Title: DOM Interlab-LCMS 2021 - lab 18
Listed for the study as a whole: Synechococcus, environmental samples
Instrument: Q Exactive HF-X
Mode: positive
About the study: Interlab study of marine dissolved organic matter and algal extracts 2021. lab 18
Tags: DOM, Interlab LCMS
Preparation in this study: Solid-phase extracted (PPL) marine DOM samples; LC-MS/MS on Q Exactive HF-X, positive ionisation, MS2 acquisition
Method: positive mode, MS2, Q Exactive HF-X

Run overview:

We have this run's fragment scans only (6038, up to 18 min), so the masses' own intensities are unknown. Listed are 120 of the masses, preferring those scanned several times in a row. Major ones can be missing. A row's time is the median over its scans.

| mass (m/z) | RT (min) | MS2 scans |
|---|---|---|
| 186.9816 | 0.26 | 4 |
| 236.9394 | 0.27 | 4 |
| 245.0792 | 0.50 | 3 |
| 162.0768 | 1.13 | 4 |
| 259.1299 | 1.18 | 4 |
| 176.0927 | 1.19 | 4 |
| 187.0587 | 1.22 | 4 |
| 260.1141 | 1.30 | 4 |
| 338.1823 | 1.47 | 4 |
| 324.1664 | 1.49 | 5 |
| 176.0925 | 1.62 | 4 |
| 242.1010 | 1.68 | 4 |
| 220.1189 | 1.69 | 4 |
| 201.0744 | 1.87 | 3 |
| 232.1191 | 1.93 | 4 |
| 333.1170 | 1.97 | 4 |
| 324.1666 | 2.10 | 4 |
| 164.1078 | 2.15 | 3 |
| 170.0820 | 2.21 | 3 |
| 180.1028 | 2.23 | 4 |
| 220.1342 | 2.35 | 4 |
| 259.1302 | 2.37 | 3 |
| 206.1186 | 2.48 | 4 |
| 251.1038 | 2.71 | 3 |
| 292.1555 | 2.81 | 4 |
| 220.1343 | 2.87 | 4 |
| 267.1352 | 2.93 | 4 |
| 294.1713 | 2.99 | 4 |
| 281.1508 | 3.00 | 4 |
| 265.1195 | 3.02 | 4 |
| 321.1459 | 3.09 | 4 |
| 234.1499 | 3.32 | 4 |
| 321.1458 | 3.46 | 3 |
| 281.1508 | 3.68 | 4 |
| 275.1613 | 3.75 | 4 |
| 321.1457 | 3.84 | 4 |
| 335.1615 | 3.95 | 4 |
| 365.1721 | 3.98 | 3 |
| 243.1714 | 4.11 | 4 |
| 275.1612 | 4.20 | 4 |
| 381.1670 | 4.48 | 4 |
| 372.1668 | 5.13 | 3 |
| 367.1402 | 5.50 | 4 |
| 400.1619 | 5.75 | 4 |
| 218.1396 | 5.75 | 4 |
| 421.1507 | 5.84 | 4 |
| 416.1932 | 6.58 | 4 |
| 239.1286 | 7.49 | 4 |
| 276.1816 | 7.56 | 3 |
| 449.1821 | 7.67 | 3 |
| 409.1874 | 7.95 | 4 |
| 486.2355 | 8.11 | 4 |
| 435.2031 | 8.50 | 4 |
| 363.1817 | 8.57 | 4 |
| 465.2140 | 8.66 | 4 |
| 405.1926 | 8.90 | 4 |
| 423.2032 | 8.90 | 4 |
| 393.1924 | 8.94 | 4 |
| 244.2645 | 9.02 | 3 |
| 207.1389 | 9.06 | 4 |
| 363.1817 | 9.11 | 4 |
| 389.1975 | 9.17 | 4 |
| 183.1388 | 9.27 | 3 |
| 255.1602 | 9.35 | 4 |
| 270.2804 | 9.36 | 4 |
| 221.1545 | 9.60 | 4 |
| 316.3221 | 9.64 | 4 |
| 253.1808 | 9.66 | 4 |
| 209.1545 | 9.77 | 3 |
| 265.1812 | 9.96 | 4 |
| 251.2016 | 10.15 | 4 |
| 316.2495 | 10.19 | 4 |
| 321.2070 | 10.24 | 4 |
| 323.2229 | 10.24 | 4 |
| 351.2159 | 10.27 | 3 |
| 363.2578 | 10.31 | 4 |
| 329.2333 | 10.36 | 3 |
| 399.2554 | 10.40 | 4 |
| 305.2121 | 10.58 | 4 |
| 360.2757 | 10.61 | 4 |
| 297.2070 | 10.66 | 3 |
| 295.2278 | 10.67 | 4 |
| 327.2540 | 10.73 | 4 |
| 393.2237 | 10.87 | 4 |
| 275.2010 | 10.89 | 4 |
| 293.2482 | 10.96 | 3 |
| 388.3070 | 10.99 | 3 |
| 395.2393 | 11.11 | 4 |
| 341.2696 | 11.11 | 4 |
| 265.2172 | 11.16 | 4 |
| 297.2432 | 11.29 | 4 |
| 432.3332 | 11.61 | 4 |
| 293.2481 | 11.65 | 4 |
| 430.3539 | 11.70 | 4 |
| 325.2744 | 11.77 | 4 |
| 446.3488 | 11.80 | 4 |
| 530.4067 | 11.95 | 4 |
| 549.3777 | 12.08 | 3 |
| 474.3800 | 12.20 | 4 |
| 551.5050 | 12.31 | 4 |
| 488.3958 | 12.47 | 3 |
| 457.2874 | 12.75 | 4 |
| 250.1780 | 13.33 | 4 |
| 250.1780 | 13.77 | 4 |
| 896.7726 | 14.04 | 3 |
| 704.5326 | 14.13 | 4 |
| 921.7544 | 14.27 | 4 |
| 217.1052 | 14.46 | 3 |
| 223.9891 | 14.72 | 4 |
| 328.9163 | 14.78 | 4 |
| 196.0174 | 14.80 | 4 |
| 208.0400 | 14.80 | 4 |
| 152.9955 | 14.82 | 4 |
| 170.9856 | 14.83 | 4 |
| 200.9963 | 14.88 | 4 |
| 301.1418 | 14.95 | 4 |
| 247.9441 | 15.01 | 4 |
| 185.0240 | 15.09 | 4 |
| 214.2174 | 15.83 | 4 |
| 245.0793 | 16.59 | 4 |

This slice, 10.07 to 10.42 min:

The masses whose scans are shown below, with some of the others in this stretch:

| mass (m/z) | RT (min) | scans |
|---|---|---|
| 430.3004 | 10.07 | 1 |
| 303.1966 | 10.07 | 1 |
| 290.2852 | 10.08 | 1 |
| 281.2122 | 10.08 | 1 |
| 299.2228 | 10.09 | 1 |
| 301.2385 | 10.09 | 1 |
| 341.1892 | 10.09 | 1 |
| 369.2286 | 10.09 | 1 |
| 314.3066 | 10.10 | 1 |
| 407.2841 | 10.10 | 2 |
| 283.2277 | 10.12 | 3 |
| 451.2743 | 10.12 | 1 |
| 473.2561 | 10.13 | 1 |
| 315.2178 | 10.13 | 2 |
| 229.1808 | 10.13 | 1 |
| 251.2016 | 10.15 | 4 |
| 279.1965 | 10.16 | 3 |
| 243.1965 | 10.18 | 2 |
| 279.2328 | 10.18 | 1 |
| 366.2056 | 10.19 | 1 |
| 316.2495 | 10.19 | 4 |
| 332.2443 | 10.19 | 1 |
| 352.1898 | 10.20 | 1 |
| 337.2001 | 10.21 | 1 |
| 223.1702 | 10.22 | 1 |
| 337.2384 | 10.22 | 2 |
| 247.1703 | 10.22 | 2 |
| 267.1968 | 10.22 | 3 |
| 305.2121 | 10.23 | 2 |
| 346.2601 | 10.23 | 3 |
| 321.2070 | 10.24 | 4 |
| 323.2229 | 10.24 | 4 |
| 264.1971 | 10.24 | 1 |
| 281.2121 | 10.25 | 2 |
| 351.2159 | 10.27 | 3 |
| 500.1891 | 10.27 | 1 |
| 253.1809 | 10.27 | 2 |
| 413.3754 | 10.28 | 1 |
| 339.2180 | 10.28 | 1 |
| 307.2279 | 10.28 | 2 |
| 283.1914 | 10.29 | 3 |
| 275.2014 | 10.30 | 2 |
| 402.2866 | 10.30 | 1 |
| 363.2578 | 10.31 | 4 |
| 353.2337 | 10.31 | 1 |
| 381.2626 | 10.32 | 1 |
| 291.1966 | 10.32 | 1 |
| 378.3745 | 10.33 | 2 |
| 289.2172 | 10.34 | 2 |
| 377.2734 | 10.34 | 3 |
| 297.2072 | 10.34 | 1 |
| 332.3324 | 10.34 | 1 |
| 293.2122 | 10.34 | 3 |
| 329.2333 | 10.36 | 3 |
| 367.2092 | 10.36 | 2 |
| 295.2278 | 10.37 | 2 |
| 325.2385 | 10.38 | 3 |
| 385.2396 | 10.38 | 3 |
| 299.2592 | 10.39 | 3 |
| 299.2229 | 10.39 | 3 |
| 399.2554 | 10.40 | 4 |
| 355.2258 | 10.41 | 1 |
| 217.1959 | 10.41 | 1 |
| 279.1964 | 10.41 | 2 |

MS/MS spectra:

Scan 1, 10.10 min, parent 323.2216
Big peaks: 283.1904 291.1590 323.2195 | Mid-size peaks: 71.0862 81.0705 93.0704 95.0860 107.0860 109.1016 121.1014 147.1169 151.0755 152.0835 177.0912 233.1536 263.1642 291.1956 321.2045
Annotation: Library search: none. No confident formula. Precursor loses CH4O to 291.1956. Small ions: 147.1169 C11H15+, 121.1014 C9H13+, 109.1016 C8H13+, 107.0860 C8H11+, 95.0860 C7H11+, 93.0704 C7H9+, 81.0705 C6H9+, 71.0862 C5H11+.

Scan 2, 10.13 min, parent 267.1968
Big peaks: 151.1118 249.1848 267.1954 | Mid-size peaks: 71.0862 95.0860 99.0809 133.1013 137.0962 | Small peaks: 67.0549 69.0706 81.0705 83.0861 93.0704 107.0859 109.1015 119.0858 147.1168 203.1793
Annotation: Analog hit: FA 18:3;O | [M+H]+ | delta -28.0313 | -C2H4. 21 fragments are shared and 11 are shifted. That gives C16H26O3 ([M+H]+). Reads as C2H4 fewer (chain two carbons shorter). The scaffold is a hypothesis.
Peak formulas, by exact mass:
- 67.0549 C5H7+
- 69.0706 C5H9+
- 71.0862 C5H11+
- 81.0705 C6H9+
- 83.0861 C6H11+
- 93.0704 C7H9+
- 95.0860 C7H11+
- 99.0809 C6H11O+
- 107.0859 C8H11+
- 109.1015 C8H13+
- 119.0858 C9H11+
- 133.1013 C10H13+
- 137.0962 C9H13O+
- 147.1168 C11H15+
- 151.1118 C10H15O+
- 249.1848 C16H25O2+ (H2O lost)
- 267.1954 precursor

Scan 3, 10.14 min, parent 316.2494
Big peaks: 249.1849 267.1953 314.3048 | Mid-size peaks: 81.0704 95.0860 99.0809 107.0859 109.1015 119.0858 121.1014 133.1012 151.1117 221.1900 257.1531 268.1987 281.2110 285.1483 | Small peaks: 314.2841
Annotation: Likely formula C17H30O4 ([M+NH4]+, ion C17H34NO4+).
Peak formulas, by exact mass:
- 81.0704 C6H9+
- 95.0860 C7H11+
- 99.0809 C6H11O+
- 107.0859 C8H11+
- 109.1015 C8H13+
- 119.0858 C9H11+
- 121.1014 C9H13+
- 133.1012 C10H13+
- 151.1117 C10H15O+
- 221.1900 C15H25O+
- 249.1849 C16H25O2+
- 267.1953 C16H27O3+
- 281.2110 C17H29O3+ (H2O + NH3 lost)

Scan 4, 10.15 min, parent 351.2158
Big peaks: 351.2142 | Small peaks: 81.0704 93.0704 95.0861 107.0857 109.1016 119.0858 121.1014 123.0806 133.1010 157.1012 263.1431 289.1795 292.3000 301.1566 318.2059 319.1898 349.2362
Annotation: Likely formula C18H32O5 ([M+Na]+, ion C18H32NaO5+). Another ion of the same compound would help confirm this.
Peak formulas, by exact mass:
- 81.0704 C6H9+
- 93.0704 C7H9+
- 95.0861 C7H11+
- 107.0857 C8H11+
- 109.1016 C8H13+
- 119.0858 C9H11+
- 121.1014 C9H13+
- 123.0806 C8H11O+
- 133.1010 C10H13+
- 157.1012 C12H13+
- 319.1898 C17H28NaO4+ (CH4O lost)
- 351.2142 precursor

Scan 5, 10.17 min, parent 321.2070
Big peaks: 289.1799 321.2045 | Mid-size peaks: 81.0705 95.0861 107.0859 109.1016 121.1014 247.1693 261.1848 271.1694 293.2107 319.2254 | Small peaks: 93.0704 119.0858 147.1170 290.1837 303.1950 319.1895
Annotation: Elutes with scan 3, and together they fit one molecule, C17H30O4, as [M+NH4]+ there and [M+Na]+ here. Going by this scan only: Ion formula C19H29O4+; adduct and structure open.
Peak formulas, by exact mass:
- 81.0705 C6H9+
- 93.0704 C7H9+
- 95.0861 C7H11+
- 107.0859 C8H11+
- 109.1016 C8H13+
- 119.0858 C9H11+
- 121.1014 C9H13+
- 147.1170 C11H15+
- 247.1693 C16H23O2+ (C3H6O2 lost)
- 261.1848 C17H25O2+ (C2H4O2 lost)
- 271.1694 C18H23O2+
- 289.1799 C18H25O3+ (CH4O lost)
- 293.2107 C18H29O3+ (CO lost)
- 303.1950 C19H27O3+ (H2O lost)
- 321.2045 precursor

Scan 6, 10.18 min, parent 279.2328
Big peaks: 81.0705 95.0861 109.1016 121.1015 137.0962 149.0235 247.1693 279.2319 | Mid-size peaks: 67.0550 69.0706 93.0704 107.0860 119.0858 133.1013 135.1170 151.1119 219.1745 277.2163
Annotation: Ion formula C18H31O2+; adduct and structure open.
Peak formulas, by exact mass:
- 67.0550 C5H7+
- 69.0706 C5H9+
- 81.0705 C6H9+
- 93.0704 C7H9+
- 95.0861 C7H11+
- 107.0860 C8H11+
- 109.1016 C8H13+
- 119.0858 C9H11+
- 121.1015 C9H13+
- 133.1013 C10H13+
- 135.1170 C10H15+
- 137.0962 C9H13O+
- 151.1119 C10H15O+
- 219.1745 C15H23O+ (C3H8O lost)
- 279.2319 precursor

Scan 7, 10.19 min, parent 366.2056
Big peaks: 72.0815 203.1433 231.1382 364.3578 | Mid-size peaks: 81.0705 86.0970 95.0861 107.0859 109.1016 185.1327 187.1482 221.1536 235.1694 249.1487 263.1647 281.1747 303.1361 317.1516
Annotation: Ion formula probably C21H29NNaO3+.
Peak formulas, by exact mass:
- 72.0815 C4H10N+
- 81.0705 C6H9+
- 86.0970 C5H12N+
- 95.0861 C7H11+
- 107.0859 C8H11+
- 109.1016 C8H13+
- 185.1327 C14H17+
- 187.1482 C14H19+
- 203.1433 C14H19O+
- 221.1536 C14H21O2+
- 231.1382 C15H19O2+
- 235.1694 C15H23O2+
- 249.1487 C15H21O3+
- 263.1647 C16H23O3+
- 281.1747 C17H24NNaO+•

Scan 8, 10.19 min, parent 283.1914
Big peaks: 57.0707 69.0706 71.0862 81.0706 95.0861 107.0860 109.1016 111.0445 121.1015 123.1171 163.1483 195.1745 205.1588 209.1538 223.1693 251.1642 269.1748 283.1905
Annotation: Ion formula C16H27O4+; adduct and structure open.
Peak formulas, by exact mass:
- 57.0707 C4H9+
- 69.0706 C5H9+
- 71.0862 C5H11+
- 81.0706 C6H9+
- 95.0861 C7H11+
- 107.0860 C8H11+
- 109.1016 C8H13+
- 111.0445 C6H7O2+
- 121.1015 C9H13+
- 123.1171 C9H15+
- 163.1483 C12H19+
- 195.1745 C13H23O+ (C3H4O3 lost)
- 205.1588 C14H21O+ (C2H6O3 lost)
- 209.1538 C13H21O2+ (C3H6O2 lost)
- 223.1693 C14H23O2+ (C2H4O2 lost)
- 251.1642 C15H23O3+ (CH4O lost)
- 269.1748 C15H25O4+ (CH2 lost)
- 283.1905 precursor

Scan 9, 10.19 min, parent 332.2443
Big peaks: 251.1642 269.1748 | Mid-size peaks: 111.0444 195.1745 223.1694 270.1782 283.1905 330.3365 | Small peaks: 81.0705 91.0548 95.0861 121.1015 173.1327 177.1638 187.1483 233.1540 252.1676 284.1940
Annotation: Likely formula C17H30O5 ([M+NH4]+, ion C17H34NO5+).
Peak formulas, by exact mass:
- 91.0548 C7H7+
- 95.0861 C7H11+
- 111.0444 C6H7O2+
- 121.1015 C9H13+
- 173.1327 C13H17+
- 177.1638 C13H21+
- 187.1483 C14H19+
- 195.1745 C13H23O+
- 223.1694 C14H23O2+
- 233.1540 C15H21O2+
- 251.1642 C15H23O3+
- 269.1748 C15H25O4+
- 283.1905 C16H27O4+

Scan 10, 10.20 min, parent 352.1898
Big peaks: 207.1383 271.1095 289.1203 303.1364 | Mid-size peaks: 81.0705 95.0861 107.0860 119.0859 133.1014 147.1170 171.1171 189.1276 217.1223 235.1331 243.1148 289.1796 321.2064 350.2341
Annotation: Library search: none. No confident formula. Small ions: 171.1171 C13H15+, 147.1170 C11H15+, 133.1014 C10H13+, 119.0859 C9H11+, 107.0860 C8H11+, 95.0861 C7H11+, 81.0705 C6H9+.

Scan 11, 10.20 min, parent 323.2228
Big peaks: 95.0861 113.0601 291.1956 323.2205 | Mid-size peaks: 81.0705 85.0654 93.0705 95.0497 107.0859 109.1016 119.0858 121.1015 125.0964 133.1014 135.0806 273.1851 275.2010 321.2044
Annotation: Ion formula C19H31O4+; adduct and structure open.
Peak formulas, by exact mass:
- 81.0705 C6H9+
- 85.0654 C5H9O+
- 93.0705 C7H9+
- 95.0497 C6H7O+
- 95.0861 C7H11+
- 107.0859 C8H11+
- 109.1016 C8H13+
- 113.0601 C6H9O2+
- 119.0858 C9H11+
- 121.1015 C9H13+
- 125.0964 C8H13O+
- 133.1014 C10H13+
- 135.0806 C9H11O+
- 273.1851 C18H25O2+
- 275.2010 C18H27O2+ (CH4O2 lost)
- 291.1956 C18H27O3+ (CH4O lost)
- 323.2205 precursor

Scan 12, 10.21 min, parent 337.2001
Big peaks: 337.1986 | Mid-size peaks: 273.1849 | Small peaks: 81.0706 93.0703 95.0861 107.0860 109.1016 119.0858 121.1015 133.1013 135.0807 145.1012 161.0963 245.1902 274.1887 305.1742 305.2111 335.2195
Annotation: Comes out with scan 9, and together they fit one molecule, C17H30O5, as [M+NH4]+ there and [M+Na]+ here. The ion is then C17H30NaO5+.
Peak formulas, by exact mass:
- 81.0706 C6H9+
- 93.0703 C7H9+
- 95.0861 C7H11+
- 107.0860 C8H11+
- 109.1016 C8H13+
- 119.0858 C9H11+
- 121.1015 C9H13+
- 133.1013 C10H13+
- 135.0807 C9H11O+
- 145.1012 C11H13+
- 161.0963 C11H13O+
- 245.1902 C17H25O+
- 305.1742 C16H26NaO4+ (CH4O lost)
- 337.1986 precursor

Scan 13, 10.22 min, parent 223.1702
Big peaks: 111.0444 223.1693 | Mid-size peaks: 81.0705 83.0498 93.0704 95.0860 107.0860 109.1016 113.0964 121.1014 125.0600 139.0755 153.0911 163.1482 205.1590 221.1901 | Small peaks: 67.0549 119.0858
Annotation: Ion formula C14H23O2+; adduct and structure open.
Peak formulas, by exact mass:
- 67.0549 C5H7+
- 81.0705 C6H9+
- 83.0498 C5H7O+
- 93.0704 C7H9+
- 95.0860 C7H11+
- 107.0860 C8H11+
- 109.1016 C8H13+
- 111.0444 C6H7O2+
- 113.0964 C7H13O+
- 119.0858 C9H11+
- 121.1014 C9H13+
- 125.0600 C7H9O2+ (C7H14 lost)
- 139.0755 C8H11O2+ (C6H12 lost)
- 153.0911 C9H13O2+ (C5H10 lost)
- 163.1482 C12H19+ (C2H4O2 lost)
- 205.1590 C14H21O+ (H2O lost)
- 223.1693 precursor

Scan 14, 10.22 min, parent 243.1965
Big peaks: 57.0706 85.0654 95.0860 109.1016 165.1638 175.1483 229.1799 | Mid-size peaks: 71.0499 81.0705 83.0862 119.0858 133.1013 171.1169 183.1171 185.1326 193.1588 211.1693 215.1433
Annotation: Likely formula C14H26O3 ([M+H]+, ion C14H27O3+).
Structure candidates for C14H26O3 [M+H]+, most likely first:
- methyl 11-oxotridecanoate, CCC(=O)CCCCCCCCCC(=O)OC: 0.13
- something else: 0.87
Peak formulas, by exact mass:
- 57.0706 C4H9+
- 71.0499 C4H7O+
- 81.0705 C6H9+
- 83.0862 C6H11+
- 85.0654 C5H9O+
- 95.0860 C7H11+
- 109.1016 C8H13+
- 119.0858 C9H11+
- 133.1013 C10H13+
- 165.1638 C12H21+ (C2H6O3 lost)
- 175.1483 C13H19+
- 193.1588 C13H21O+
- 211.1693 C13H23O2+ (CH4O lost)
- 229.1799 C13H25O3+ (CH2 lost)

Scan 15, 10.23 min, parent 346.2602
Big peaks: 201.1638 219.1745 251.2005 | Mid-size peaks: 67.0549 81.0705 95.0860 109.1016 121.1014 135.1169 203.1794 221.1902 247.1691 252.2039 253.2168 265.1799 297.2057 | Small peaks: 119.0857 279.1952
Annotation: Elutes with scan 4, and together they fit one molecule, C18H32O5, as [M+Na]+ there and [M+NH4]+ here. That would make the ion C18H36NO5+.
Peak formulas, by exact mass:
- 67.0549 C5H7+
- 81.0705 C6H9+
- 95.0860 C7H11+
- 109.1016 C8H13+
- 119.0857 C9H11+
- 121.1014 C9H13+
- 135.1169 C10H15+
- 201.1638 C15H21+
- 203.1794 C15H23+
- 219.1745 C15H23O+
- 221.1902 C15H25O+
- 247.1691 C16H23O2+
- 251.2005 C16H27O2+
- 253.2168 C16H29O2+ (C2H7NO3 lost)
- 265.1799 C16H25O3+
- 279.1952 C17H27O3+
- 297.2057 C17H29O4+

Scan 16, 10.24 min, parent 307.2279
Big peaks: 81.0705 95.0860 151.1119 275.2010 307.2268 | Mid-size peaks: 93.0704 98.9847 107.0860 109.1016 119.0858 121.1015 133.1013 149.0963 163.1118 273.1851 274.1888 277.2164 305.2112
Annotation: Ion formula C19H31O3+; adduct and structure open.
Peak formulas, by exact mass:
- 81.0705 C6H9+
- 93.0704 C7H9+
- 95.0860 C7H11+
- 107.0860 C8H11+
- 109.1016 C8H13+
- 119.0858 C9H11+
- 121.1015 C9H13+
- 133.1013 C10H13+
- 149.0963 C10H13O+
- 151.1119 C10H15O+
- 163.1118 C11H15O+
- 273.1851 C18H25O2+
- 275.2010 C18H27O2+ (CH4O lost)
- 277.2164 C18H29O2+ (CH2O lost)
- 307.2268 precursor

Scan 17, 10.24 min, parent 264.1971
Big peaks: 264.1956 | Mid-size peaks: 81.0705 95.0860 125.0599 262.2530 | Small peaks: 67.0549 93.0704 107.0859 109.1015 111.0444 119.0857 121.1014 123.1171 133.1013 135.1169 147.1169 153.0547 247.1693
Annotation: Ion formula probably C16H26NO2+.
Peak formulas, by exact mass:
- 67.0549 C5H7+
- 81.0705 C6H9+
- 93.0704 C7H9+
- 95.0860 C7H11+
- 107.0859 C8H11+
- 109.1015 C8H13+
- 111.0444 C6H7O2+
- 119.0857 C9H11+
- 121.1014 C9H13+
- 123.1171 C9H15+
- 125.0599 C7H9O2+
- 133.1013 C10H13+
- 135.1169 C10H15+
- 147.1169 C11H15+
- 247.1693 C16H23O2+ (NH3 lost)
- 264.1956 precursor

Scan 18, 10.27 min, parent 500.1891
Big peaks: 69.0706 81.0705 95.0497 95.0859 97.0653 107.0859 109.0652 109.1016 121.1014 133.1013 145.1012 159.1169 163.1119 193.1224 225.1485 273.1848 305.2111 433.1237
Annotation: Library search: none. Formula candidates: C21H30N3O11+ 0.24; C33H26NO4+ 0.10. Small ions: 159.1169 C12H15+, 145.1012 C11H13+, 133.1013 C10H13+, 121.1014 C9H13+, 109.1016 C8H13+, 109.0652 C7H9O+, 107.0859 C8H11+, 97.0653 C6H9O+, 95.0859 C7H11+, 95.0497 C6H7O+, 81.0705 C6H9+, 69.0706 C5H9+.

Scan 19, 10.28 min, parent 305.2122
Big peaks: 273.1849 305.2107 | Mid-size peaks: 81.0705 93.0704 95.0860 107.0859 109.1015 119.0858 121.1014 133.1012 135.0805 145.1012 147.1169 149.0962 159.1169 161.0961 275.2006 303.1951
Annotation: Ion formula C19H29O3+; adduct and structure open.
Peak formulas, by exact mass:
- 81.0705 C6H9+
- 93.0704 C7H9+
- 95.0860 C7H11+
- 107.0859 C8H11+
- 109.1015 C8H13+
- 119.0858 C9H11+
- 121.1014 C9H13+
- 133.1012 C10H13+
- 135.0805 C9H11O+
- 145.1012 C11H13+
- 147.1169 C11H15+
- 149.0962 C10H13O+
- 159.1169 C12H15+
- 161.0961 C11H13O+
- 273.1849 C18H25O2+ (CH4O lost)
- 275.2006 C18H27O2+ (CH2O lost)
- 305.2107 precursor

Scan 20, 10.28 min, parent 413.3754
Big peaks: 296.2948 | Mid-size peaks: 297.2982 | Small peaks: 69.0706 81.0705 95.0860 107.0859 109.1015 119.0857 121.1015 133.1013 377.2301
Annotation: Ion formula probably C24H49N2O3+.
Peak formulas, by exact mass:
- 81.0705 C6H9+
- 95.0860 C7H11+
- 109.1015 C8H13+
- 121.1015 C9H13+
- 296.2948 C19H38NO+

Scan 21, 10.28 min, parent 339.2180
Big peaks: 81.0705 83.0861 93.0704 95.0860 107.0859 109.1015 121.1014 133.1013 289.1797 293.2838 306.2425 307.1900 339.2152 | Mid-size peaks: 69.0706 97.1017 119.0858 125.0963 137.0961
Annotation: Ion formula C19H31O5+; adduct and structure open.
Peak formulas, by exact mass:
- 69.0706 C5H9+
- 81.0705 C6H9+
- 83.0861 C6H11+
- 93.0704 C7H9+
- 95.0860 C7H11+
- 97.1017 C7H13+
- 107.0859 C8H11+
- 109.1015 C8H13+
- 119.0858 C9H11+
- 121.1014 C9H13+
- 125.0963 C8H13O+
- 133.1013 C10H13+
- 137.0961 C9H13O+
- 289.1797 C18H25O3+
- 307.1900 C18H27O4+ (CH4O lost)
- 339.2152 precursor

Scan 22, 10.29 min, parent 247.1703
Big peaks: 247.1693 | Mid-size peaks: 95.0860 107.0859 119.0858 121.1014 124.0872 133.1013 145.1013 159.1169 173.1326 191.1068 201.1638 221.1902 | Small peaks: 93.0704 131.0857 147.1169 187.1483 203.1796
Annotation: Ion formula C16H23O2+; adduct and structure open.
Peak formulas, by exact mass:
- 93.0704 C7H9+
- 95.0860 C7H11+
- 107.0859 C8H11+
- 119.0858 C9H11+
- 121.1014 C9H13+
- 131.0857 C10H11+
- 133.1013 C10H13+
- 145.1013 C11H13+
- 147.1169 C11H15+
- 159.1169 C12H15+ (C4H8O2 lost)
- 173.1326 C13H17+ (C3H6O2 lost)
- 187.1483 C14H19+ (C2H4O2 lost)
- 191.1068 C12H15O2+ (C4H8 lost)
- 201.1638 C15H21+ (CH2O2 lost)
- 203.1796 C15H23+ (CO2 lost)
- 247.1693 precursor

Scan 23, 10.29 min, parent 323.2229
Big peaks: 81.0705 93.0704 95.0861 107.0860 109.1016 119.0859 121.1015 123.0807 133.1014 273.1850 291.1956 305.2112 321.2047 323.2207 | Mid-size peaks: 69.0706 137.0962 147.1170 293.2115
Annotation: Ion formula C19H31O4+; adduct and structure open.
Peak formulas, by exact mass:
- 69.0706 C5H9+
- 81.0705 C6H9+
- 93.0704 C7H9+
- 95.0861 C7H11+
- 107.0860 C8H11+
- 109.1016 C8H13+
- 119.0859 C9H11+
- 121.1015 C9H13+
- 123.0807 C8H11O+
- 133.1014 C10H13+
- 137.0962 C9H13O+
- 147.1170 C11H15+
- 273.1850 C18H25O2+
- 291.1956 C18H27O3+ (CH4O lost)
- 293.2115 C18H29O3+ (CH2O lost)
- 305.2112 C19H29O3+ (H2O lost)
- 323.2207 precursor

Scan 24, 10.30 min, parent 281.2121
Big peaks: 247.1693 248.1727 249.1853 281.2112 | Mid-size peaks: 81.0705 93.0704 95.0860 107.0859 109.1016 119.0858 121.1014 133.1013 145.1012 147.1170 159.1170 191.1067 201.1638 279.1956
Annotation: Appears at about the same time as scan 3, and together they fit one molecule, C17H30O4, as [M+NH4]+ there and [M+H-H2O]+ here. That would make the ion C17H29O3+.
Peak formulas, by exact mass:
- 81.0705 C6H9+
- 93.0704 C7H9+
- 95.0860 C7H11+
- 107.0859 C8H11+
- 109.1016 C8H13+
- 119.0858 C9H11+
- 121.1014 C9H13+
- 133.1013 C10H13+
- 145.1012 C11H13+
- 147.1170 C11H15+
- 201.1638 C15H21+
- 247.1693 C16H23O2+
- 249.1853 C16H25O2+ (CH4O lost)
- 281.2112 precursor

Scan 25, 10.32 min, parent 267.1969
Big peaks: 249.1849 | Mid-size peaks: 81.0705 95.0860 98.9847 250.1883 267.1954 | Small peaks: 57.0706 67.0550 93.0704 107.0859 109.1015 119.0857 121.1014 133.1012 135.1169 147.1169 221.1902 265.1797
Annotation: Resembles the [M+H-2H2O]+ spectrum of FA 18:2;O3 (m/z 293.2111); the precursor differs by -C2H2. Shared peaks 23, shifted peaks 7. That gives C16H27O3+. The link is tentative.
Peak formulas, by exact mass:
- 57.0706 C4H9+
- 67.0550 C5H7+
- 81.0705 C6H9+
- 93.0704 C7H9+
- 95.0860 C7H11+
- 107.0859 C8H11+
- 109.1015 C8H13+
- 119.0857 C9H11+
- 121.1014 C9H13+
- 133.1012 C10H13+
- 135.1169 C10H15+
- 147.1169 C11H15+
- 221.1902 C15H25O+ (CH2O2 lost)
- 249.1849 C16H25O2+ (H2O lost)
- 267.1954 precursor

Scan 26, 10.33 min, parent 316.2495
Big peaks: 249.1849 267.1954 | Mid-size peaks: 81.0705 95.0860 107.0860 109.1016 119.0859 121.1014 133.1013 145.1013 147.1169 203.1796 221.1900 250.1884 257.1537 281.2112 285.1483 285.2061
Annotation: Likely formula C17H30O4 ([M+NH4]+, ion C17H34NO4+).
Peak formulas, by exact mass:
- 81.0705 C6H9+
- 95.0860 C7H11+
- 107.0860 C8H11+
- 109.1016 C8H13+
- 119.0859 C9H11+
- 121.1014 C9H13+
- 133.1013 C10H13+
- 145.1013 C11H13+
- 147.1169 C11H15+
- 203.1796 C15H23+
- 221.1900 C15H25O+
- 249.1849 C16H25O2+
- 267.1954 C16H27O3+
- 281.2112 C17H29O3+ (H2O + NH3 lost)
- 285.2061 C16H29O4+ (CH5N lost)

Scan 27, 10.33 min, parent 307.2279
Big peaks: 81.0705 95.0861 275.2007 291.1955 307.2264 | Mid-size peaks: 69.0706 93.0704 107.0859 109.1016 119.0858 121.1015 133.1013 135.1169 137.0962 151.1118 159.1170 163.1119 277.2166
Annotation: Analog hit: FA 18:2;O3 | [M+H-2H2O]+ | delta +14.0157 | +CH2. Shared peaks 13, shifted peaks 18. Ion formula C19H31O3+. The link is tentative.
Peak formulas, by exact mass:
- 69.0706 C5H9+
- 81.0705 C6H9+
- 93.0704 C7H9+
- 95.0861 C7H11+
- 107.0859 C8H11+
- 109.1016 C8H13+
- 119.0858 C9H11+
- 121.1015 C9H13+
- 133.1013 C10H13+
- 135.1169 C10H15+
- 137.0962 C9H13O+
- 151.1118 C10H15O+
- 159.1170 C12H15+
- 163.1119 C11H15O+
- 275.2007 C18H27O2+ (CH4O lost)
- 307.2264 precursor

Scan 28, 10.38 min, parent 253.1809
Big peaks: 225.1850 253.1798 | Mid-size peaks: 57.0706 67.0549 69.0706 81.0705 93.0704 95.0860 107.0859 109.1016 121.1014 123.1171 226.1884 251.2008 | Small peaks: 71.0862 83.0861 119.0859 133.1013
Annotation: Ion formula C15H25O3+; adduct and structure open.
Peak formulas, by exact mass:
- 57.0706 C4H9+
- 67.0549 C5H7+
- 69.0706 C5H9+
- 71.0862 C5H11+
- 81.0705 C6H9+
- 83.0861 C6H11+
- 93.0704 C7H9+
- 95.0860 C7H11+
- 107.0859 C8H11+
- 109.1016 C8H13+
- 119.0859 C9H11+
- 121.1014 C9H13+
- 123.1171 C9H15+
- 133.1013 C10H13+
- 225.1850 C14H25O2+ (CO lost)
- 253.1798 precursor

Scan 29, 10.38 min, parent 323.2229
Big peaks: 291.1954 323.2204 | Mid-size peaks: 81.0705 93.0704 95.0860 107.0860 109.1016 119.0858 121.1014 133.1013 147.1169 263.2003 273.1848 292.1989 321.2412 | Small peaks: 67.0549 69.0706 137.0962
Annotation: Ion formula C19H31O4+; adduct and structure open.
Peak formulas, by exact mass:
- 67.0549 C5H7+
- 69.0706 C5H9+
- 81.0705 C6H9+
- 93.0704 C7H9+
- 95.0860 C7H11+
- 107.0860 C8H11+
- 109.1016 C8H13+
- 119.0858 C9H11+
- 121.1014 C9H13+
- 133.1013 C10H13+
- 137.0962 C9H13O+
- 147.1169 C11H15+
- 263.2003 C17H27O2+ (C2H4O2 lost)
- 273.1848 C18H25O2+
- 291.1954 C18H27O3+ (CH4O lost)
- 323.2204 precursor

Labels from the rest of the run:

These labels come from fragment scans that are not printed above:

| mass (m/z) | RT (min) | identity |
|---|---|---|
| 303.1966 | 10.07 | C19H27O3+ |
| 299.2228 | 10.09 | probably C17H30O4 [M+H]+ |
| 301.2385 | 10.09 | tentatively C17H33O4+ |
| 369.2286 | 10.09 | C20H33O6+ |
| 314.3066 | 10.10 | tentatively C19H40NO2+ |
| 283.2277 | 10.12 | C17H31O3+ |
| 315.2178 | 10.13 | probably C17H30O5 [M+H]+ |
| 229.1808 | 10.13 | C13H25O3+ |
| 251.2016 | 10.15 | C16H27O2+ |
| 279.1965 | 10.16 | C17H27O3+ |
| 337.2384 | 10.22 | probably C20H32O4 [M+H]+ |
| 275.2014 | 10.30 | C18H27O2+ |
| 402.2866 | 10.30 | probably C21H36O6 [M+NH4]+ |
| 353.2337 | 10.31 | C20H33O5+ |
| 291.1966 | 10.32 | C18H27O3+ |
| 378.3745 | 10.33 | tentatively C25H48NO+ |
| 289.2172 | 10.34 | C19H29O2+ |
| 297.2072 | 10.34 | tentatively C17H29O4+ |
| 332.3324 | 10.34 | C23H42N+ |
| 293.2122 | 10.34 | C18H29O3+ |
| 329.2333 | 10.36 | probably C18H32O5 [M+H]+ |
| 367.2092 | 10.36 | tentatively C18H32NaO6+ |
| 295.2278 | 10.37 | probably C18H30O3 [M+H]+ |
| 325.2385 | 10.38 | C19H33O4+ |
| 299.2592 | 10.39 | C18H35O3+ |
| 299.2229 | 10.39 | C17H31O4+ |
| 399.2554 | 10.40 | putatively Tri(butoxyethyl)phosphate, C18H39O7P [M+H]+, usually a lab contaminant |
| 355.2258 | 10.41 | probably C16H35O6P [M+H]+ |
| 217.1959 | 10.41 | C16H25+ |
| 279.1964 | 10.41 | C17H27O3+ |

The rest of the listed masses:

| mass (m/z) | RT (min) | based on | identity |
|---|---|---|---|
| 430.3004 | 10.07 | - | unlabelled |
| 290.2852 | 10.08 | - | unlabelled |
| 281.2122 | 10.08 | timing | probably [M+H-H2O]+ of the molecule that gives 299.2228 (C17H30O4) |
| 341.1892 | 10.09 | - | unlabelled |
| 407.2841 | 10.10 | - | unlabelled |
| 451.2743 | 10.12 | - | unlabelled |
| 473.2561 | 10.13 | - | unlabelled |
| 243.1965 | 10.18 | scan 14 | probably C14H26O3 [M+H]+ |
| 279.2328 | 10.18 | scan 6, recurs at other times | C18H31O2+ (perhaps background, or a peak's tail) |
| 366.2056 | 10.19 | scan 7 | tentatively C21H29NNaO3+ |
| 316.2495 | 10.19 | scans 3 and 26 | probably C17H30O4 [M+NH4]+ |
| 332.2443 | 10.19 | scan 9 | probably C17H30O5 [M+NH4]+ |
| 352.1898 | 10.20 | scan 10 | unlabelled |
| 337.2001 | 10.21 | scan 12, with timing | probably [M+Na]+ of the molecule that gives 332.2443 (C17H30O5) |
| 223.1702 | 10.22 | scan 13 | C14H23O2+ |
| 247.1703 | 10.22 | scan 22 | C16H23O2+ |
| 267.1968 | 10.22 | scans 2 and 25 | probably C16H26O3 [M+H]+ |
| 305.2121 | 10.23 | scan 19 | C19H29O3+ |
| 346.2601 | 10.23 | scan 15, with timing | probably [M+NH4]+ of the molecule that gives 351.2159 (C18H32O5) |
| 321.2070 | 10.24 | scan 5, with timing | C19H29O4+, though it may just be [M+Na]+ of the molecule that gives 316.2495 (C17H30O4) |
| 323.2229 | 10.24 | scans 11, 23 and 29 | C19H31O4+ |
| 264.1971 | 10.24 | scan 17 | tentatively C16H26NO2+ |
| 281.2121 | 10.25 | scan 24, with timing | probably [M+H-H2O]+ of the molecule that gives 316.2495 (C17H30O4) |
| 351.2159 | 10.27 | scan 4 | probably C18H32O5 [M+Na]+ |
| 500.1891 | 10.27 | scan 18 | unlabelled |
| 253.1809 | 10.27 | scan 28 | C15H25O3+ |
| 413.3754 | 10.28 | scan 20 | tentatively C24H49N2O3+ |
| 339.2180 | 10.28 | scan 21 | C19H31O5+ |
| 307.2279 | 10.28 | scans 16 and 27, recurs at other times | C19H31O3+ (perhaps background, or a peak's tail) |
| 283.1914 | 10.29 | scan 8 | C16H27O4+ |
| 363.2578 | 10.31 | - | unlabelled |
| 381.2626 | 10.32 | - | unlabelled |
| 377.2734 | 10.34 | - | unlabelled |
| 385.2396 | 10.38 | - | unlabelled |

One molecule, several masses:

- At 10.09 min, 2 masses probably come from one molecule, C17H30O4: 299.2228 [M+H]+ and 281.2122 [M+H-H2O]+.
- At 10.19 min, 2 masses probably come from one molecule, C17H30O4: 316.2495 [M+NH4]+ and 281.2121 [M+H-H2O]+.
- At 10.19 min, 2 masses probably come from one molecule, C17H30O5: 332.2443 [M+NH4]+ and 337.2001 [M+Na]+.
- At 10.27 min, 2 masses probably come from one molecule, C18H32O5: 351.2159 [M+Na]+ and 346.2601 [M+NH4]+.